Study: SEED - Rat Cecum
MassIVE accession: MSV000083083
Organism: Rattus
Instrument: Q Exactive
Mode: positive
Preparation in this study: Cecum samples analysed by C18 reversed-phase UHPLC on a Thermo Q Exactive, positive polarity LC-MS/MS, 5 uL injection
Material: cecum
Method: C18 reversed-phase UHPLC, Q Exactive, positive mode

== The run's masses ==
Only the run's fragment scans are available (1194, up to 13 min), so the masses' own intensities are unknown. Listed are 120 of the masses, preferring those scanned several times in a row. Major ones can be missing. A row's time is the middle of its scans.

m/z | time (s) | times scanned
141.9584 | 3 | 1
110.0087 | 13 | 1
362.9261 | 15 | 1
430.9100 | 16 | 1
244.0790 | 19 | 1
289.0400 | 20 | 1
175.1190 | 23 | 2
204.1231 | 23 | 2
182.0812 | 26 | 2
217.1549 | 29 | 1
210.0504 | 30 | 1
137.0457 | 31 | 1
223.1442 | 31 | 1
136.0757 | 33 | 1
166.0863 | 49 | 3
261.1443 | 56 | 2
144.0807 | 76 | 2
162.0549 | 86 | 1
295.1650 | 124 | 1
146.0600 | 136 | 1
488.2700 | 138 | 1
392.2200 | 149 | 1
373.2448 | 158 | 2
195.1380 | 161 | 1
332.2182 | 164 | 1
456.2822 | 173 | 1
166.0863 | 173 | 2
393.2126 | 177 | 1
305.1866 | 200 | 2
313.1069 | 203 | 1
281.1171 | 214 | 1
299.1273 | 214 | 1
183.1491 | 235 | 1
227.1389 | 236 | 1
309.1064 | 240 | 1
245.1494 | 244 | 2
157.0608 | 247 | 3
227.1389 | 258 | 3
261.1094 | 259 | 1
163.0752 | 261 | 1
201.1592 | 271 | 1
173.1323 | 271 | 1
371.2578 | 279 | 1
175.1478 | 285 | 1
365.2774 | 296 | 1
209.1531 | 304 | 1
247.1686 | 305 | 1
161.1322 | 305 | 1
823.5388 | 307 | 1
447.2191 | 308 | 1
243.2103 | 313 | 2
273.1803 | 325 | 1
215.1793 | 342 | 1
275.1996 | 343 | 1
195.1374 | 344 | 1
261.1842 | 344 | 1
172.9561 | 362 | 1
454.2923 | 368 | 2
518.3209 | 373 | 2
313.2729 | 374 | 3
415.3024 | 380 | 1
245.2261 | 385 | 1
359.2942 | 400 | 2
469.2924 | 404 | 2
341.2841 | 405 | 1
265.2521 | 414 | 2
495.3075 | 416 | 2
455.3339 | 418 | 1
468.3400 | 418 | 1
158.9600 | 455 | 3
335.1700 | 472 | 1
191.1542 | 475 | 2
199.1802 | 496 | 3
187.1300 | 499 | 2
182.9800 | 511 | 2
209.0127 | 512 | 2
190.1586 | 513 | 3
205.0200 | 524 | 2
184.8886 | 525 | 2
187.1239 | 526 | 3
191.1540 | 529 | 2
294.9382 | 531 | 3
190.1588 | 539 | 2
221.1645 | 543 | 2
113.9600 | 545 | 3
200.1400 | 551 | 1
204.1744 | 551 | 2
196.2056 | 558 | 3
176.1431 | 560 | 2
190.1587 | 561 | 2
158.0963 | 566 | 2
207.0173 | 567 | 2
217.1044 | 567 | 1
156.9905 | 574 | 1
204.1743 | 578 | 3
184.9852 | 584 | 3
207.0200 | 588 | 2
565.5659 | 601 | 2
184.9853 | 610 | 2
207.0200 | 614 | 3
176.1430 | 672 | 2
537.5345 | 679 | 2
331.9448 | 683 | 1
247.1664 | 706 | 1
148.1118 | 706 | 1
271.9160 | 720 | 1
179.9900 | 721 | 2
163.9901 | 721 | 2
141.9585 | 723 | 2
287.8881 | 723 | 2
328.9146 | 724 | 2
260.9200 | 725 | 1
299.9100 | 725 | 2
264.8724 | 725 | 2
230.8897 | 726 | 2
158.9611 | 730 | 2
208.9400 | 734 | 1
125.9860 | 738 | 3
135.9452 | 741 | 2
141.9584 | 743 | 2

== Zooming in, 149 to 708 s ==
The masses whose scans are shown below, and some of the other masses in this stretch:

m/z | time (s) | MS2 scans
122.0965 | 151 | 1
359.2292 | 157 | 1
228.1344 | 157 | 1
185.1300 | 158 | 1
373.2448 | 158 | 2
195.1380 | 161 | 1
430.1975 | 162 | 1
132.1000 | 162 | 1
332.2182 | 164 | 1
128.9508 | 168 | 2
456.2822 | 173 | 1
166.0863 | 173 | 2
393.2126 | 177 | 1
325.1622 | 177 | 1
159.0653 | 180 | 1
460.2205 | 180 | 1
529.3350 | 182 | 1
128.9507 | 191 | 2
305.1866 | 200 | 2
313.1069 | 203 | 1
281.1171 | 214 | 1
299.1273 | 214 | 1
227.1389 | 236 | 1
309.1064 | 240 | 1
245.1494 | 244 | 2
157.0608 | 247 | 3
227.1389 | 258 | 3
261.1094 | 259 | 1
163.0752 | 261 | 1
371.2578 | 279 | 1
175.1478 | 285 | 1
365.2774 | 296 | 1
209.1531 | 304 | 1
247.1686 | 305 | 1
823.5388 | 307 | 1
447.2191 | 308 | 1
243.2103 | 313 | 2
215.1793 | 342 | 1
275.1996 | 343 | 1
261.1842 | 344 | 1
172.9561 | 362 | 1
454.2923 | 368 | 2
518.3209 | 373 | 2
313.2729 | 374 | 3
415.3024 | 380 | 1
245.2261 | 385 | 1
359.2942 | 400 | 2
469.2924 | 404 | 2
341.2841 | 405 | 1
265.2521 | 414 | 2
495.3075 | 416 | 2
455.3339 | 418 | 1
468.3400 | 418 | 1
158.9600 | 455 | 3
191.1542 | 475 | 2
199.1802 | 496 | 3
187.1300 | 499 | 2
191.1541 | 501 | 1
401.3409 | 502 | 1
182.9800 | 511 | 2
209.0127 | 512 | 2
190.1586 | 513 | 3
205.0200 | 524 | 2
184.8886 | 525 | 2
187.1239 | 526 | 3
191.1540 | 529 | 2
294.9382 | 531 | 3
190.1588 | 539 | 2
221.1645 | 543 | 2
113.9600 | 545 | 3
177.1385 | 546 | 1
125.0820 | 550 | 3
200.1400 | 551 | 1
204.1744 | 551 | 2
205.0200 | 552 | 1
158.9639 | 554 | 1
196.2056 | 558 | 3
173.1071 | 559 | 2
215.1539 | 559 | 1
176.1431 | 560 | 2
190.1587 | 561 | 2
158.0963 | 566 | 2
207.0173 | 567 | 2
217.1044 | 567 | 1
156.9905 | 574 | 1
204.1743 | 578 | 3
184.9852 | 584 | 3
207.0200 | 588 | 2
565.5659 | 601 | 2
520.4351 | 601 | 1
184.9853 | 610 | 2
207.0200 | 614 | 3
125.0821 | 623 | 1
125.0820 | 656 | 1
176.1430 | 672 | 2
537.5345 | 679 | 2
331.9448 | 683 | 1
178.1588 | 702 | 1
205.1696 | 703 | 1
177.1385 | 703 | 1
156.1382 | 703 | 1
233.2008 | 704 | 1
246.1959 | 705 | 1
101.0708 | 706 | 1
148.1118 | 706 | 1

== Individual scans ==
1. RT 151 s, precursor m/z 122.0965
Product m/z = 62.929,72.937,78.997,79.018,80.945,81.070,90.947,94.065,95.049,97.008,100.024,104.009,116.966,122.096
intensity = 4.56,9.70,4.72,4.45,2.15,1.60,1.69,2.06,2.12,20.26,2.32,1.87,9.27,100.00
Best ion formula, uncertain: C8H12N+.

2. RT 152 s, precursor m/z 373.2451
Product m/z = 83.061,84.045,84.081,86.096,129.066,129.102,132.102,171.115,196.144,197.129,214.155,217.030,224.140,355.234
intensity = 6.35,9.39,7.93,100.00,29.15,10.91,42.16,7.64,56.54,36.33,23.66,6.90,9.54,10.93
Ion C17H33N4O5+, likely [M+H]+ of C17H32N4O5; structure open.
Assigned peaks: 83.061 C4H7N2+ | 84.045 C4H6NO+ | 84.081 C5H10N+ | 86.096 C5H12N+ | 129.066 C5H9N2O2+ | 129.102 C6H13N2O+ | 132.102 C6H14NO2+ | 196.144 C10H18N3O+ | 197.129 C10H17N2O2+ | 214.155 C10H20N3O2+ | 224.140 C11H18N3O2+ | 355.234 C17H31N4O4+
Candidates for C17H32N4O5 [M+H]+, with the chance of each: 8% Gln-Ile-Leu, CCC(C)C(NC(=O)C(N)CCC(N)=O)C(=O)NC(CC(C)C)C(=O)O | 5% Gln-Leu-Ile, CCC(C)C(NC(=O)C(CC(C)C)NC(=O)C(N)CCC(N)=O)C(=O)O | 5% Gln-Leu-Leu, CC(C)CC(NC(=O)C(CC(C)C)NC(=O)C(N)CCC(N)=O)C(=O)O | 82% something else

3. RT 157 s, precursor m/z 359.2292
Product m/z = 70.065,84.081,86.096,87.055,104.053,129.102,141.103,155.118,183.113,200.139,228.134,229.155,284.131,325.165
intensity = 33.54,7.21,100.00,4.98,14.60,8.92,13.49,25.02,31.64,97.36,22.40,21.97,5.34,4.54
[M+H]+ of C16H30N4O5; a weak lead is Asn-Ile-Leu, CCC(C)C(NC(=O)C(N)CC(N)=O)C(=O)NC(CC(C)C)C(=O)O or something close to it. Likely class: Polypeptides.
Assigned peaks: 70.065 C4H8N+ | 84.081 C5H10N+ | 86.096 C5H12N+ | 87.055 C3H7N2O+ | 129.102 C6H13N2O+ | 141.103 C7H13N2O+ | 155.118 C8H15N2O+ | 183.113 C9H15N2O2+ | 200.139 C9H18N3O2+ | 228.134 C10H18N3O3+ | 229.155 C11H21N2O3+

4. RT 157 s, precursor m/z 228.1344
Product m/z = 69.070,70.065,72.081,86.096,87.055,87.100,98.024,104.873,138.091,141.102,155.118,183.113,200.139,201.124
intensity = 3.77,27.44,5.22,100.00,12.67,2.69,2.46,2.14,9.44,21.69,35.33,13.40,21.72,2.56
Best ion formula, uncertain: C10H18N3O3+. This ion alone may not settle the call.
Assigned peaks: 70.065 C4H8N+ | 72.081 C4H10N+ | 86.096 C5H12N+ | 87.055 C3H7N2O+ | 138.091 C8H12NO+ | 141.102 C7H13N2O+ | 155.118 C8H15N2O+ | 183.113 C9H15N2O2+ | 200.139 C9H18N3O2+

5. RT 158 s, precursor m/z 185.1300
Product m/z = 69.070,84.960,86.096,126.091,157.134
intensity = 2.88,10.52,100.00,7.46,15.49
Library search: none. No confident formula. Low-mass fragments fit 157.134 C8H17N2O+, 126.091 C7H12NO+, 86.096 C5H12N+.

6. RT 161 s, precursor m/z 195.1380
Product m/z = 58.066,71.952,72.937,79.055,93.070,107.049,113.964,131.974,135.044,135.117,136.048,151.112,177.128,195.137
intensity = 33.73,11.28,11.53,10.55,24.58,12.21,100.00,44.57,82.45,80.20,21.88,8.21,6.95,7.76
Ion C12H19O2+, likely [M+H]+ of C12H18O2; structure open. Some main peaks are unassigned, so the spectrum may be mixed.

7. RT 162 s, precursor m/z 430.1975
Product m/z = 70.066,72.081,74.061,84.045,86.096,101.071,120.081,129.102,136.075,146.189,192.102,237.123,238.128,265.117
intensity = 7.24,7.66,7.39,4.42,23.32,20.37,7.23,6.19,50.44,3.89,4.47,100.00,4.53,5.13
[M+H]+ of C22H27N3O6; probably Thr-Tyr-Phe, CC(O)C(N)C(=O)NC(Cc1ccc(O)cc1)C(=O)NC(Cc1ccccc1)C(=O)O or a near isomer.
Assigned peaks: 70.066 C4H8N+ | 72.081 C4H10N+ | 74.061 C3H8NO+ | 84.045 C4H6NO+ | 86.096 C5H12N+ | 101.071 C4H9N2O+ | 120.081 C8H10N+ | 129.102 C6H13N2O+ | 136.075 C8H10NO+ | 192.102 C11H14NO2+ | 237.123 C12H17N2O3+ | 265.117 C13H17N2O4+

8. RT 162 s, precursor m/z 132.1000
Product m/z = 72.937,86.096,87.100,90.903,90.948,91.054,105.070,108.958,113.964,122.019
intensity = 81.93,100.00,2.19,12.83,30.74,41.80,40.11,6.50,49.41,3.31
Ion C6H14NO2+, likely [M+H]+ of C6H13NO2; structure open. Some main peaks are unassigned, so the spectrum may be mixed.

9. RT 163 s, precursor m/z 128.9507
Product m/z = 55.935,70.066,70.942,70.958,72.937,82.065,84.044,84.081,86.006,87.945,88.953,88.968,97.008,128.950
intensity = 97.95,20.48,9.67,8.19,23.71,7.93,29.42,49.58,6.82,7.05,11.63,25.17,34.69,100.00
Reads as inorganic or metal-containing ion.

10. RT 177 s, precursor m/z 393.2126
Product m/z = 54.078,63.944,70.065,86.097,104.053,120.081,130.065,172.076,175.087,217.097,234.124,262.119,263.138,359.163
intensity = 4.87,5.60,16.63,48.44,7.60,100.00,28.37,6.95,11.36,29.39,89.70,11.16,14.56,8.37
[M+H]+ of C19H28N4O5; a weak lead is Asn-Phe-Leu, CC(C)CC(NC(=O)C(Cc1ccccc1)NC(=O)C(N)CC(N)=O)C(=O)O or something close to it. Likely class: Polypeptides.
Assigned peaks: 70.065 C4H8N+ | 86.097 C5H12N+ | 120.081 C8H10N+ | 130.065 C9H8N+ | 172.076 C11H10NO+ | 175.087 C10H11N2O+ | 217.097 C12H13N2O2+ | 234.124 C12H16N3O2+ | 262.119 C13H16N3O3+ | 263.138 C14H19N2O3+
Candidates for C19H28N4O5 [M+H]+, with the chance of each: 32% Asn-Phe-Leu, CC(C)CC(NC(=O)C(Cc1ccccc1)NC(=O)C(N)CC(N)=O)C(=O)O | 9% Asn-Phe-Ile, CCC(C)C(NC(=O)C(Cc1ccccc1)NC(=O)C(N)CC(N)=O)C(=O)O | 59% something else

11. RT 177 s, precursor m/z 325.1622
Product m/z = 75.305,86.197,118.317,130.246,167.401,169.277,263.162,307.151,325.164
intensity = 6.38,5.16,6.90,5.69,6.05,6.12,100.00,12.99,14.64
Best ion formula, uncertain: C15H26NaO6+.
Assigned peaks: 263.162 C14H24NaO3+ | 307.151 C15H24NaO5+ | 325.164 C15H26NaO6+ precursor

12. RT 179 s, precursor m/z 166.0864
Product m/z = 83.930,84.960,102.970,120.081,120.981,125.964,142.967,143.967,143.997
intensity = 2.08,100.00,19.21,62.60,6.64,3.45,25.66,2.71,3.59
Ion formula C9H12NO2+; adduct and structure open. Some main peaks are unassigned, so the spectrum may be mixed.

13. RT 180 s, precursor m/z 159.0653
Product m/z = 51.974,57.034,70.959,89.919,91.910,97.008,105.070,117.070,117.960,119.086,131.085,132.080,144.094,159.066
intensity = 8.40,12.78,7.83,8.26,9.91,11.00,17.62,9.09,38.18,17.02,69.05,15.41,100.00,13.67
Best ion formula, uncertain: C7H11O4+. A better scan would help confirm this.

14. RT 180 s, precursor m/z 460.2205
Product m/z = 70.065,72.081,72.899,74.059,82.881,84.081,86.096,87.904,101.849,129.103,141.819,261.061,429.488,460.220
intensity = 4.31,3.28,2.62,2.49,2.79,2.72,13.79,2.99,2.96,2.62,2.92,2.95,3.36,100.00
Ion C25H31N3NaO4+, likely [M+Na]+ of C25H31N3O4; structure open. A better scan would help confirm this.
Assigned peaks: 70.065 C4H8N+ | 72.081 C4H10N+ | 74.059 C3H8NO+ | 84.081 C5H10N+ | 86.096 C5H12N+ | 129.103 C6H13N2O+ | 460.220 C25H31N3NaO4+ precursor
Candidates for C25H31N3O4 [M+Na]+, with the chance of each: 10% Dicoumaroyl Spermidine, O=C(C=Cc1ccc(O)cc1)NCCCCNCCCNC(=O)C=Cc1ccc(O)cc1 | 9% O=C1CC(c2ccc(O)cc2)NCCCN(C(=O)C=Cc2ccc(O)cc2)CCCCN1 | 6% Lunarine, O=C1CCC23C=CC(=O)NCCCCNCCCNC(=O)C=Cc4ccc(c2c4)OC3C1 | 75% something else

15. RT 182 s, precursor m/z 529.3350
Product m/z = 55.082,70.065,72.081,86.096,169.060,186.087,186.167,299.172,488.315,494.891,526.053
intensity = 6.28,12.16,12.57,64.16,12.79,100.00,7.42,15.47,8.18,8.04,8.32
Best ion formula, uncertain: C24H45N6O7+.
Assigned peaks: 70.065 C4H8N+ | 72.081 C4H10N+ | 86.096 C5H12N+ | 169.060 C7H9N2O3+ | 186.087 C7H12N3O3+ | 299.172 C13H23N4O4+

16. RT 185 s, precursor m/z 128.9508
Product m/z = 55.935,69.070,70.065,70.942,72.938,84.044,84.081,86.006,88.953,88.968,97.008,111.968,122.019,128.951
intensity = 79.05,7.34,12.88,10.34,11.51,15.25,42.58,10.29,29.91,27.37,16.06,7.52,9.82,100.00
Reads as inorganic or metal-containing ion.

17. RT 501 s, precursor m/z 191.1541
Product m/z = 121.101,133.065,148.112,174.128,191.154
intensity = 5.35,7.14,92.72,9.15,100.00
Ion C12H19N2+, likely [M+H]+ of C12H18N2; structure open.
Assigned peaks: 121.101 C9H13+ | 148.112 C10H14N+ | 174.128 C12H16N+ | 191.154 C12H19N2+ precursor

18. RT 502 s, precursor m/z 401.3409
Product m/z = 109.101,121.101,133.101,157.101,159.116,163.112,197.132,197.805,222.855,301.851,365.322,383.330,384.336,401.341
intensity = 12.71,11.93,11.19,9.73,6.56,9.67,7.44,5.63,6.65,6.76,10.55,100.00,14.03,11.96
Ion formula C27H45O2+; adduct and structure open. Likely class: Steroids and steroid derivatives.
Assigned peaks: 109.101 C8H13+ | 121.101 C9H13+ | 133.101 C10H13+ | 157.101 C12H13+ | 159.116 C12H15+ | 163.112 C11H15O+ | 197.132 C15H17+ | 383.330 C27H43O+ | 401.341 C27H45O2+ precursor

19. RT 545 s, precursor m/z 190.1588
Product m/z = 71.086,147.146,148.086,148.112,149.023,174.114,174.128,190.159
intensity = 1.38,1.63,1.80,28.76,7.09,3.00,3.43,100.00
Ion formula C13H20N+; adduct and structure open.
Assigned peaks: 71.086 C5H11+ | 148.112 C10H14N+ | 174.128 C12H16N+ | 190.159 C13H20N+ precursor
Candidates for C13H19N [M+H]+, with the chance of each: 4% 3,3-dimethyl-6-propan-2-yl-1,2-dihydroindole, CC(C)c1ccc2c(c1)NCC2(C)C | 4% 2-methyl-8-propan-2-yl-1,2,3,4-tetrahydroquinoline, CC1CCc2cccc(C(C)C)c2N1 | 4% 3,3-dimethyl-7-propan-2-yl-1,2-dihydroindole, CC(C)c1cccc2c1NCC2(C)C | 88% something else

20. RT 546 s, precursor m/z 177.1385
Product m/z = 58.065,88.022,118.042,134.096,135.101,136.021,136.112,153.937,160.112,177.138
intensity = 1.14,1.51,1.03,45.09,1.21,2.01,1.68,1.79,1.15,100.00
Ion C11H17N2+, likely [M+H]+ of C11H16N2; structure open.
Assigned peaks: 134.096 C9H12N+ | 177.138 C11H17N2+ precursor
Candidates for C11H16N2 [M+H]+, with the chance of each: 20% 1-(3-Methylphenyl)piperazine, Cc1cccc(N2CCNCC2)c1 | 5% 1-(4-methylphenyl)piperazine, Cc1ccc(N2CCNCC2)cc1 | 3% Ortho-Methylphenylpiperazine, Cc1ccccc1N1CCNCC1 | 3% 1-methyl-3-phenylpiperazine, CN1CCNC(c2ccccc2)C1 | 69% something else

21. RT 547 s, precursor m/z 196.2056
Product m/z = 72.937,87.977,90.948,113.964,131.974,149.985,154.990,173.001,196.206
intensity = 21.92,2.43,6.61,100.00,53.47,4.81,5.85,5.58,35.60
Reads as inorganic or metal-containing ion.

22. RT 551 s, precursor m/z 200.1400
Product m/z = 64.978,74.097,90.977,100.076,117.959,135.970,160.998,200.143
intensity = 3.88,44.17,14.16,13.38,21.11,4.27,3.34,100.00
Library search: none. No confident formula. Low-mass fragments fit 100.076 C5H10NO+, 74.097 C4H12N+.

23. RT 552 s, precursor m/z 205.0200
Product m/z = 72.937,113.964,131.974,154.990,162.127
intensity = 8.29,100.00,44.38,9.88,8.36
Reads as inorganic or metal-containing ion.

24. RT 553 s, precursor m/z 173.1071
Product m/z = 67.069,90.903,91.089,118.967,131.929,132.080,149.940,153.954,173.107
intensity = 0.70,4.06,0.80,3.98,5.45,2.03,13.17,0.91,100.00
Reads as inorganic or metal-containing ion.

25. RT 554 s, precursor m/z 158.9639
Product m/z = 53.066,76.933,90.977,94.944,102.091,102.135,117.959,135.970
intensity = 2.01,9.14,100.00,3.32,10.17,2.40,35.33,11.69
Reads as salt cluster ion.

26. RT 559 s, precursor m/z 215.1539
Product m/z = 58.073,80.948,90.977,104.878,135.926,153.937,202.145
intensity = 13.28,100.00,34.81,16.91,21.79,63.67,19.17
Best ion formula, uncertain: C14H19N2+. This ion alone may not settle the call. Some main peaks are unassigned, so the spectrum may be mixed.

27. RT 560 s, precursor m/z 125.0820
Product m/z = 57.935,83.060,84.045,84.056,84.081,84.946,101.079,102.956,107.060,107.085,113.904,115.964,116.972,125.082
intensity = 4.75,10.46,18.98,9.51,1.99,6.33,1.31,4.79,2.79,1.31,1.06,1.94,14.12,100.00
Best ion formula, uncertain: C5H9N4+.

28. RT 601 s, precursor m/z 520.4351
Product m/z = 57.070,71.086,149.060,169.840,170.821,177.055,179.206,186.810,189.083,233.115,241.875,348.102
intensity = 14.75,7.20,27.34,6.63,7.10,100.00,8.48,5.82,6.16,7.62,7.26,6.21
Ion C32H58NO4+, likely [M+NH4]+ of C32H54O4; structure open.
Assigned peaks: 57.070 C4H9+ | 71.086 C5H11+ | 149.060 C9H9O2+ | 177.055 C10H9O3+

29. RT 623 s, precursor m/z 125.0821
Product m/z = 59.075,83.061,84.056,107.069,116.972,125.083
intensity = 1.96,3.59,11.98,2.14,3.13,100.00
Ion formula C5H9N4+; adduct and structure open.
Assigned peaks: 83.061 C4H7N2+ | 84.056 C3H6N3+ | 125.083 C5H9N4+ precursor

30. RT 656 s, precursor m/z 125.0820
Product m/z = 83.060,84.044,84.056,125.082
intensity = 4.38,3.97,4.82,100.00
Ion formula C5H9N4+; adduct and structure open.
Assigned peaks: 83.060 C4H7N2+ | 84.056 C3H6N3+ | 125.082 C5H9N4+ precursor

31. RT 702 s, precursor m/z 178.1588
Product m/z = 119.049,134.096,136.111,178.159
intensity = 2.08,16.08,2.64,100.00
Ion C12H20N+, likely [M+H]+ of C12H19N; structure open.
Assigned peaks: 134.096 C9H12N+ | 136.111 C9H14N+ | 178.159 C12H20N+ precursor
Candidates, with the chance of each: 9% triethyl(phenyl)azanium, CC[N+](CC)(CC)c1ccccc1 as [M]+ | 6% 2,2-dimethyl-4-propan-2-ylidene-5-prop-1-en-2-yl-3H-pyrrole, C=C(C)C1=NC(C)(C)CC1=C(C)C as [M+H]+ | 85% something else

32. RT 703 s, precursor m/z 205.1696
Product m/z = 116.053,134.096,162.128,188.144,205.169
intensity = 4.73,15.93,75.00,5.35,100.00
Ion C13H21N2+, likely [M+H]+ of C13H20N2; structure open.
Assigned peaks: 134.096 C9H12N+ | 162.128 C11H16N+ | 205.169 C13H21N2+ precursor

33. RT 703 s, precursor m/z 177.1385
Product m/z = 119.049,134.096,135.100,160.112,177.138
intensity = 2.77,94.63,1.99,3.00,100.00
Ion C11H17N2+, likely [M+H]+ of C11H16N2; structure open.
Assigned peaks: 134.096 C9H12N+ | 177.138 C11H17N2+ precursor
Candidates for C11H16N2 [M+H]+, with the chance of each: 20% 1-(3-Methylphenyl)piperazine, Cc1cccc(N2CCNCC2)c1 | 5% 1-(4-methylphenyl)piperazine, Cc1ccc(N2CCNCC2)cc1 | 3% Ortho-Methylphenylpiperazine, Cc1ccccc1N1CCNCC1 | 3% 1-methyl-3-phenylpiperazine, CN1CCNC(c2ccccc2)C1 | 69% something else

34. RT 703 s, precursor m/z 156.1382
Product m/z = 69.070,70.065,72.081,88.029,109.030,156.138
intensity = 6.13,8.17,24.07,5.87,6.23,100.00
Ion C9H18NO+, likely [M+H]+ of C9H17NO; structure open.
Assigned peaks: 69.070 C5H9+ | 70.065 C4H8N+ | 72.081 C4H10N+ | 156.138 C9H18NO+ precursor

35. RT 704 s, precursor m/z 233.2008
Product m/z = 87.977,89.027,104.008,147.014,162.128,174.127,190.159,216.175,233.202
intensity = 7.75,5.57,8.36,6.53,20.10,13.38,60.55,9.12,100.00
Ion C15H25N2+, likely [M+H]+ of C15H24N2; structure open.
Assigned peaks: 162.128 C11H16N+ | 174.127 C12H16N+ | 190.159 C13H20N+ | 216.175 C15H22N+ | 233.202 C15H25N2+ precursor

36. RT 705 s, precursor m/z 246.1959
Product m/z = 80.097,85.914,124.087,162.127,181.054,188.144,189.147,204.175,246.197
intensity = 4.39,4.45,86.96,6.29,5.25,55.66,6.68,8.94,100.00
Ion formula C15H24N3+; adduct and structure open. This ion alone may not settle the call.
Assigned peaks: 124.087 C6H10N3+ | 162.127 C11H16N+ | 188.144 C13H18N+ | 204.175 C14H22N+ | 246.197 C15H24N3+ precursor

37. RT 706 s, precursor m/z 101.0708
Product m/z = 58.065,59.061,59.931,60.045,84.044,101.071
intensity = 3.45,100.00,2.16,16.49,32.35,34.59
Ion C4H9N2O+, likely [M+H]+ of C4H8N2O; structure open. Likely class: Carboxylic acids and derivatives.
Assigned peaks: 59.061 C2H7N2+ | 60.045 C2H6NO+ | 84.044 C4H6NO+ | 101.071 C4H9N2O+ precursor
Candidates for C4H8N2O [M+H]+, with the chance of each: 20% N-(1-aminoethylidene)acetamide, CC(=O)N=C(C)N | 5% N-(methyliminomethyl)acetamide, CN=CNC(C)=O | 75% something else

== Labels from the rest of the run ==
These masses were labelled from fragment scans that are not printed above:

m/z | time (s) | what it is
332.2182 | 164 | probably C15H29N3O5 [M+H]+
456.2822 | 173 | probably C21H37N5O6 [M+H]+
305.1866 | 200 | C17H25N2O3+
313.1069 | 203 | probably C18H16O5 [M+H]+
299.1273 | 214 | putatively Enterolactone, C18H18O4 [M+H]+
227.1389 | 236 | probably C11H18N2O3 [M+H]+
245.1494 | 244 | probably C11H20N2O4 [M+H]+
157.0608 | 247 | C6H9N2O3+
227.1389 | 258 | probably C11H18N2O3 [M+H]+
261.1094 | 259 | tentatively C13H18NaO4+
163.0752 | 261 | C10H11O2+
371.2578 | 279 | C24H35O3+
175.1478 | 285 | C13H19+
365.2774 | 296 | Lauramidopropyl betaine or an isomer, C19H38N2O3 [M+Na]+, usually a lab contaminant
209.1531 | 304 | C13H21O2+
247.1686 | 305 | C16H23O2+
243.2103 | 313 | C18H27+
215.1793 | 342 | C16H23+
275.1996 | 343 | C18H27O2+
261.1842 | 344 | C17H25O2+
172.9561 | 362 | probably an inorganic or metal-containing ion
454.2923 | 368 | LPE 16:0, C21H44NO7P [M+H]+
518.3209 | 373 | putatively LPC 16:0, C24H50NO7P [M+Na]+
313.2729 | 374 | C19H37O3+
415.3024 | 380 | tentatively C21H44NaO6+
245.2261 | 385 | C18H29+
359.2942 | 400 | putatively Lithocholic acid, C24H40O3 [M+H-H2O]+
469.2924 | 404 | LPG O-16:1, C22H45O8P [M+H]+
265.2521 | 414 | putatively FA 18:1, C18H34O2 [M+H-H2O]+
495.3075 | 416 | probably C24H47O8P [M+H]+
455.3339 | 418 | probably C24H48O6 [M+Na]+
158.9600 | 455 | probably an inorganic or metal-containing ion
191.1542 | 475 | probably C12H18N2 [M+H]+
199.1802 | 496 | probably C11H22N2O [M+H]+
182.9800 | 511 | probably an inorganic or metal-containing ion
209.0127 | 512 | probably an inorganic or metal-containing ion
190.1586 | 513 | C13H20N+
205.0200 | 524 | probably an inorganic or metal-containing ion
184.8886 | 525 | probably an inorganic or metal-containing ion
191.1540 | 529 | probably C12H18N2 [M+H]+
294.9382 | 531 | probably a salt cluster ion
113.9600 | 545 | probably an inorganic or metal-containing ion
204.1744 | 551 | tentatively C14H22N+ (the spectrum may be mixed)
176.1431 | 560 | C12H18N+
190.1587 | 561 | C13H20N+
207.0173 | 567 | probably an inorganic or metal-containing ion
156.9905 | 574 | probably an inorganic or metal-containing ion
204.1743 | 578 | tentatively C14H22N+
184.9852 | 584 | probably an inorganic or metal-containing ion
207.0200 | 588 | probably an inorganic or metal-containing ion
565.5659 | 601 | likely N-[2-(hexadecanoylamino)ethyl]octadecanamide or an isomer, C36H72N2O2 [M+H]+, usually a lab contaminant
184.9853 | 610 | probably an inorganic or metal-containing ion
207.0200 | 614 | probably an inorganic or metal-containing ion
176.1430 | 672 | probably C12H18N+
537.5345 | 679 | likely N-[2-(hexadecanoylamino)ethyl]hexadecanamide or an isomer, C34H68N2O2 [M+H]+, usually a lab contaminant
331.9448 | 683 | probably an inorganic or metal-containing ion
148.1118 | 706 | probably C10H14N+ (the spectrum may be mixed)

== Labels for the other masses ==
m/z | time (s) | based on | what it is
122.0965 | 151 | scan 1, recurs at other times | tentatively C8H12N+ (perhaps background, or a peak's tail)
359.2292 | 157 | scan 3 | tentatively Asn-Ile-Leu or an isomer, C16H30N4O5 [M+H]+
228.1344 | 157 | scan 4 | tentatively C10H18N3O3+
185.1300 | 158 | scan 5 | unknown
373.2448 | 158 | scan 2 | probably C17H32N4O5 [M+H]+
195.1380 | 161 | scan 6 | probably C12H18O2 [M+H]+ (the spectrum may be mixed)
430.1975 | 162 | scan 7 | likely Thr-Tyr-Phe or an isomer, C22H27N3O6 [M+H]+
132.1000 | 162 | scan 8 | probably C6H13NO2 [M+H]+ (the spectrum may be mixed)
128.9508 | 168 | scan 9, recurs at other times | probably an inorganic or metal-containing ion (perhaps background, or a peak's tail)
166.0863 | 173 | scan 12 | probably C9H12NO2+ (the spectrum may be mixed)
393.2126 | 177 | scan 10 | tentatively Asn-Phe-Leu or an isomer, C19H28N4O5 [M+H]+
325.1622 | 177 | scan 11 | tentatively C15H26NaO6+
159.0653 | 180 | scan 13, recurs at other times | tentatively C7H11O4+ (perhaps background, or a peak's tail)
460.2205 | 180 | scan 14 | probably C25H31N3O4 [M+Na]+
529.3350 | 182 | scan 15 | tentatively C24H45N6O7+
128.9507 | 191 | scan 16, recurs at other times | probably an inorganic or metal-containing ion (perhaps background, or a peak's tail)
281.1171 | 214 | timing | probably [M+H-H2O]+ of the molecule that gives 299.1273 (putatively Enterolactone)
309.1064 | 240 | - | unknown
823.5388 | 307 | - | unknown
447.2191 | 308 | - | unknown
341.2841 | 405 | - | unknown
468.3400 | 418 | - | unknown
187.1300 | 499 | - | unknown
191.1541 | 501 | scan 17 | probably C12H18N2 [M+H]+
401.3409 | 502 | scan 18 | C27H45O2+
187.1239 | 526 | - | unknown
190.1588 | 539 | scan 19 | C13H20N+
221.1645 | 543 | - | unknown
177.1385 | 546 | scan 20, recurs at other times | probably C11H16N2 [M+H]+ (perhaps background, or a peak's tail)
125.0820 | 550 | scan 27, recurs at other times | tentatively C5H9N4+ (perhaps background, or a peak's tail)
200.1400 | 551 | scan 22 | unknown
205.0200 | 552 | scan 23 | probably an inorganic or metal-containing ion
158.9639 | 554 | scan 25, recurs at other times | probably a salt cluster ion (perhaps background, or a peak's tail)
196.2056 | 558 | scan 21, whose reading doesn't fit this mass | unknown
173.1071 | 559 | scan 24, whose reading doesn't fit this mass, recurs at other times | unknown (perhaps background, or a peak's tail)
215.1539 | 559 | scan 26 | tentatively C14H19N2+ (the spectrum may be mixed)
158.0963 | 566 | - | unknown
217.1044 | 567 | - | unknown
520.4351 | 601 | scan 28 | probably C32H54O4 [M+NH4]+
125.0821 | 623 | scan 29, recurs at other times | C5H9N4+ (perhaps background, or a peak's tail)
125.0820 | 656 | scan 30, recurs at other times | C5H9N4+ (perhaps background, or a peak's tail)
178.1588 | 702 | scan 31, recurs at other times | probably C12H19N [M+H]+ (perhaps background, or a peak's tail)
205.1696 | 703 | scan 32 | probably C13H20N2 [M+H]+
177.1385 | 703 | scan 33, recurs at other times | probably C11H16N2 [M+H]+ (perhaps background, or a peak's tail)
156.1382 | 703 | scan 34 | probably C9H17NO [M+H]+
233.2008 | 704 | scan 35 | probably C15H24N2 [M+H]+
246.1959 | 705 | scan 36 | probably C15H24N3+
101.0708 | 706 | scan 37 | probably C4H8N2O [M+H]+

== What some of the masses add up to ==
- At 214 s, 2 masses probably come from one molecule, putatively Enterolactone (C18H18O4): 299.1273 [M+H]+ and 281.1171 [M+H-H2O]+.